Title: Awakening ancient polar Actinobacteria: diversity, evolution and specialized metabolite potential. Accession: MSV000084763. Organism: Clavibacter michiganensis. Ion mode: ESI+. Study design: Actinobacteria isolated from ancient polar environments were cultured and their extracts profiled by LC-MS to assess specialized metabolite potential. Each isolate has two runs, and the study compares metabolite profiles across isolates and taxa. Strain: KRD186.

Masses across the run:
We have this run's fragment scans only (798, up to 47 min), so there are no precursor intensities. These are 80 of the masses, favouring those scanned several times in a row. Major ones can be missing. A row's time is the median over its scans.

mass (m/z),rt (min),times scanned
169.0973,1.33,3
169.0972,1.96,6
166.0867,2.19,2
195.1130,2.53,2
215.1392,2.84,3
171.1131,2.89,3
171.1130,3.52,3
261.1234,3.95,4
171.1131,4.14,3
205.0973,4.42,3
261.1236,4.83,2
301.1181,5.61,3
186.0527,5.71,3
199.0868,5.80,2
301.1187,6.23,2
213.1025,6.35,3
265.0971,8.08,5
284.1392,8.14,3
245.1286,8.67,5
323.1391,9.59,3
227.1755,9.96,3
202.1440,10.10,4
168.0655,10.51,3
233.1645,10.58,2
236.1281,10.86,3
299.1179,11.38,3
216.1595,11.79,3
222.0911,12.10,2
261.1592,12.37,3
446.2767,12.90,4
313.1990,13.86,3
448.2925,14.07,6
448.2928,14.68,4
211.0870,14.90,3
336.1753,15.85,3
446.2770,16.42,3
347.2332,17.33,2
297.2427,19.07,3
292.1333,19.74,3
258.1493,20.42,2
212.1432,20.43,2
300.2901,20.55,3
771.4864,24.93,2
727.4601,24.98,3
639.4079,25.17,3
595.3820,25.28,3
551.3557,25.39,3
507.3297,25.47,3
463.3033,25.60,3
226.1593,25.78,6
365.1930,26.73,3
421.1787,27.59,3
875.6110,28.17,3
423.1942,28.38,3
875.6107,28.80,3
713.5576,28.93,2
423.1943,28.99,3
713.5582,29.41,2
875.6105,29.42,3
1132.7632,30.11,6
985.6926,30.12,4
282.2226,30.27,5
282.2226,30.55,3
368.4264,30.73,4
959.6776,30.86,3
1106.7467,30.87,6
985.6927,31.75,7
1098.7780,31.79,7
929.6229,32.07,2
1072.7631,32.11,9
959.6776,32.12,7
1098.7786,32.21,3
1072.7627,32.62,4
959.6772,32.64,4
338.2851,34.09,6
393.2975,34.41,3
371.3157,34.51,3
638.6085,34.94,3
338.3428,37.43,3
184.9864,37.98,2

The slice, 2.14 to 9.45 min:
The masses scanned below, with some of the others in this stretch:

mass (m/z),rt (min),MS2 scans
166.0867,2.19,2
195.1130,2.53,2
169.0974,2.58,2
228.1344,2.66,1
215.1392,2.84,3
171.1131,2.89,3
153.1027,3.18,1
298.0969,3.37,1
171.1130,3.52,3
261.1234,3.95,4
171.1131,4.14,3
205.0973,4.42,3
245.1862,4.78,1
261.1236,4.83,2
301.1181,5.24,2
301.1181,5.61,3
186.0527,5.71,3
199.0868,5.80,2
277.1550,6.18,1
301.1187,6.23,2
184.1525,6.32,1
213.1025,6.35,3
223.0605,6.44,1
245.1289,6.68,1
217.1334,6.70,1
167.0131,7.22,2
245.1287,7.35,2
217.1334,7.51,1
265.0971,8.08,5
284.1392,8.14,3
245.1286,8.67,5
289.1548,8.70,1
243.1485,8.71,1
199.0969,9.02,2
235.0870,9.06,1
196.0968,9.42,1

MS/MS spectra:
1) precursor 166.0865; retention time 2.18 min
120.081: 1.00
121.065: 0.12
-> C9H11NO2, seen as [M+H]+; assigned to Phenylalanine, NC(Cc1ccccc1)C(=O)O. Class: Carboxylic acids and derivatives.
Annotated peaks: 121.065 C8H9O+ (CH3NO lost); 120.081 C8H10N+ phenylalanine immonium
Structure candidates for C9H11NO2 [M+H]+, most likely first: Phenylalanine, NC(Cc1ccccc1)C(=O)O, p=92%; not listed, p=8%

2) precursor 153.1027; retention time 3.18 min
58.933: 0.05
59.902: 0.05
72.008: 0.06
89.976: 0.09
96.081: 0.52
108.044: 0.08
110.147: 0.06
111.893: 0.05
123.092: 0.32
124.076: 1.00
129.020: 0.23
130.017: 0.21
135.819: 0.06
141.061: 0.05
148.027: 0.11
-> Ion C8H13N2O+, likely [M+H]+ of C8H12N2O; structure open.
Annotated peaks: 124.076 C7H10NO+ (CH3N lost); 123.092 C7H11N2+ (CH2O lost); 108.044 C6H6NO+ (C2H7N lost); 96.081 C6H10N+ (C2H3NO lost)

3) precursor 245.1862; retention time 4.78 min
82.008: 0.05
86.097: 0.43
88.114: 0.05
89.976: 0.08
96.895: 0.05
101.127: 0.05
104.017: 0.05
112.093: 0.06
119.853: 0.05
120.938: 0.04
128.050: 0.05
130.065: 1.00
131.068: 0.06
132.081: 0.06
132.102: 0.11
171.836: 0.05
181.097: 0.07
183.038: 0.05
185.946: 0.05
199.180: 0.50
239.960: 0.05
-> Ion C12H25N2O3+, likely [M+H]+ of C12H24N2O3; structure open. Class: Carboxylic acids and derivatives. This scan alone may not settle the call.
Annotated peaks: 199.180 C11H23N2O+ (CH2O2 lost); 132.102 C6H14NO2+; 132.081 C9H10N+; 130.065 C9H8N+; 86.097 C5H12N+

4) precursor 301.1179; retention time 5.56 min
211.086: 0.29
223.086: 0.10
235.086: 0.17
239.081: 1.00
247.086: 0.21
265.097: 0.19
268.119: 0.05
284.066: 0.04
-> [M+H]+ of C16H16N2O4; best candidate, uncertain: 3,4,5-trihydroxy-1-(9H-pyrido[3,4-b]indol-1-yl)pentan-1-one, O=C(CC(O)C(O)CO)c1nccc2c1[nH]c1ccccc12. Class: Harmala alkaloids.
Annotated peaks: 265.097 C16H13N2O2+ (2 H2O lost); 247.086 C16H11N2O+ (3 H2O lost); 239.081 C14H11N2O2+ (C2H6O2 lost); 235.086 C15H11N2O+; 223.086 C14H11N2O+ (C2H6O3 lost); 211.086 C13H11N2O+ (C3H6O3 lost)
Structure candidates for C16H16N2O4 [M+H]+, most likely first: 3,4,5-trihydroxy-1-(9H-pyrido[3,4-b]indol-1-yl)pentan-1-one, O=C(CC(O)C(O)CO)c1nccc2c1[nH]c1ccccc12, p=54%; 3,4,5-trihydroxy-2-(9H-pyrido[3,4-b]indol-1-yl)pentanal, O=CC(c1nccc2c1[nH]c1ccccc12)C(O)C(O)CO, p=8%; not listed, p=38%

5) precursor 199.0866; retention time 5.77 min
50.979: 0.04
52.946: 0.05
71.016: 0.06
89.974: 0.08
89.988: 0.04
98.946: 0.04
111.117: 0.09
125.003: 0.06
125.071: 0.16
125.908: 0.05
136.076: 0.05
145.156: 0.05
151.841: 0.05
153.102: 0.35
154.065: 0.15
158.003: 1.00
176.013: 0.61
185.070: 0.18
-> Precursor loses CH3NO to 154.065. By mass alone: 136.076 C8H10NO+, 111.117 C8H15+.

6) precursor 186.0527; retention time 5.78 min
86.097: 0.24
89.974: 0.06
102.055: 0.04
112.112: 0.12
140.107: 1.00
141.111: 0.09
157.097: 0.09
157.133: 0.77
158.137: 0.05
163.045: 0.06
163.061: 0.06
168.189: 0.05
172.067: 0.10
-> Ion formula probably C9H9NNaO2+. This ion alone may not settle the call. Much of the strong signal is not assigned to this ion.

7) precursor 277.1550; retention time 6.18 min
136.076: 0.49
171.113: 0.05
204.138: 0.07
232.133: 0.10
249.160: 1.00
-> Composition C15H21N2O3+; not identified further. Class: Carboxylic acids and derivatives.
Annotated peaks: 249.160 C14H21N2O2+ (CO lost); 232.133 C14H18NO2+ (CH3NO lost); 204.138 C13H18NO+ (C2H3NO2 lost); 171.113 C8H15N2O2+; 136.076 C8H10NO+

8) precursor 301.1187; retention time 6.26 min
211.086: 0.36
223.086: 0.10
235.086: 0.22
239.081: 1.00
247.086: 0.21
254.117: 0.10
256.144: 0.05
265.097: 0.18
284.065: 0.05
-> Composition C16H17N2O4+; not identified further.

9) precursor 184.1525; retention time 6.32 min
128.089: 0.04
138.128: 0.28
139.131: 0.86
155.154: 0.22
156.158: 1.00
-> Ion formula probably C10H19N2O+. What was isolated is the M+1 isotope of that ion.

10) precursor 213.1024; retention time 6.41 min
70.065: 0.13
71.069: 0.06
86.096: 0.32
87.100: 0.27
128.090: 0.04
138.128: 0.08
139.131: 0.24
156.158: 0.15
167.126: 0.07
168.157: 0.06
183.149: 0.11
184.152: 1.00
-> By mass alone: 138.128 C9H16N+.

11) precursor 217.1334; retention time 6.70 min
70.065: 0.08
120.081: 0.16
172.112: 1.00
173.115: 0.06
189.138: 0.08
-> Composition C13H17N2O+; not identified further. May be an in-source fragment.
Annotated peaks: 189.138 C12H17N2+ (CO lost); 172.112 C12H14N+ (CH3NO lost); 120.081 C8H10N+ (C5H7NO lost); 70.065 C4H8N+

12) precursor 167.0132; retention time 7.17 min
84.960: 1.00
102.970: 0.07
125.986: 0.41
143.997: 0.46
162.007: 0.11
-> Reads as inorganic or metal-containing ion.

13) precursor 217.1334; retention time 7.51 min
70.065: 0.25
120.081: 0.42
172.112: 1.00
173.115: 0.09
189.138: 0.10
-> Ion formula probably C13H17N2O+. May be an in-source fragment.
Annotated peaks: 189.138 C12H17N2+ (CO lost); 172.112 C12H14N+ (CH3NO lost); 120.081 C8H10N+ (C5H7NO lost); 70.065 C4H8N+

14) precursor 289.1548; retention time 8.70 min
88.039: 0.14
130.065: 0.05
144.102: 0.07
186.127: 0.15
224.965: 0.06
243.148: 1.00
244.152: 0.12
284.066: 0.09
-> Ion C16H21N2O3+, likely [M+H]+ of C16H20N2O3; structure open.

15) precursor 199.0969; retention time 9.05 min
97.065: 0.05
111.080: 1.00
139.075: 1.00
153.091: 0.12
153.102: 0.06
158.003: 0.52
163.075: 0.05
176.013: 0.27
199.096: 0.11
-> Composition C10H15O4+; not identified further.
Annotated peaks: 199.096 C10H15O4+ (precursor); 163.075 C10H11O2+ (2 H2O lost); 153.091 C9H13O2+ (CH2O2 lost); 139.075 C8H11O2+ (C2H4O2 lost); 111.080 C7H11O+ (C3H4O3 lost); 97.065 C6H9O+

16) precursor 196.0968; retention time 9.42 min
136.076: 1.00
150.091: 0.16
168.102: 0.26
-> Composition C10H14NO3+; not identified further.
Annotated peaks: 168.102 C9H14NO2+ (CO lost); 150.091 C9H12NO+ (CH2O2 lost); 136.076 C8H10NO+ (C2H4O2 lost)

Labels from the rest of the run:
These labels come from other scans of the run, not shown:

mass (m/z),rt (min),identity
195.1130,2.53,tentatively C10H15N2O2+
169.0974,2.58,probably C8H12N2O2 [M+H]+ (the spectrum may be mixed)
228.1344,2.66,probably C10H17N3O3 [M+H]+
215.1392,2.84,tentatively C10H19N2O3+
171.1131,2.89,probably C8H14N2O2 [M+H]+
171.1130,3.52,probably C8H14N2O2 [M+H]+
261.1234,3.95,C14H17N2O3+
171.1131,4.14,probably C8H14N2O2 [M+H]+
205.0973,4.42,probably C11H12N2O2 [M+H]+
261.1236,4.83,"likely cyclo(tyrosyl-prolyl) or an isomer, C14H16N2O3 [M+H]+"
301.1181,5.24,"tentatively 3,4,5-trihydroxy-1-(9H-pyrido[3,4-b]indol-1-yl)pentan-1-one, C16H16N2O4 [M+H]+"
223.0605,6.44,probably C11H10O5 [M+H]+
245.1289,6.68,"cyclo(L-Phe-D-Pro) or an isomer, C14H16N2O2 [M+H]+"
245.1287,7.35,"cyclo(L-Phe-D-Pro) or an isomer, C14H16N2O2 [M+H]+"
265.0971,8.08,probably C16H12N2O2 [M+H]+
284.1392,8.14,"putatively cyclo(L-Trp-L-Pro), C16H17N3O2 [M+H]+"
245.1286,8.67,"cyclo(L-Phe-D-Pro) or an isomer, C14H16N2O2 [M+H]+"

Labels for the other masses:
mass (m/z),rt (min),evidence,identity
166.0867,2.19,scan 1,"Phenylalanine, C9H11NO2 [M+H]+"
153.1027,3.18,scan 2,probably C8H12N2O [M+H]+
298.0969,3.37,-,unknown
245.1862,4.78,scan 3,probably C12H24N2O3 [M+H]+
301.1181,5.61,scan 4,"tentatively 3,4,5-trihydroxy-1-(9H-pyrido[3,4-b]indol-1-yl)pentan-1-one, C16H16N2O4 [M+H]+"
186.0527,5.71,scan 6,tentatively C9H9NNaO2+ (the spectrum may be mixed)
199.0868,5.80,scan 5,unknown
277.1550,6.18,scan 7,C15H21N2O3+
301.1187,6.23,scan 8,probably C16H17N2O4+
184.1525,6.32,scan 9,perhaps an isotope peak of C10H19N2O+
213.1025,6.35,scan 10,unknown
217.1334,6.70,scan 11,probably C13H17N2O+
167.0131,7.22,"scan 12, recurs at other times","probably an inorganic or metal-containing ion (perhaps background, or a peak's tail)"
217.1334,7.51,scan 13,tentatively C13H17N2O+
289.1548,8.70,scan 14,probably C16H20N2O3 [M+H]+
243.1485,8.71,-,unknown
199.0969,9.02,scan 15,C10H15O4+
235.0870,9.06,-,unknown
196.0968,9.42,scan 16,C10H14NO3+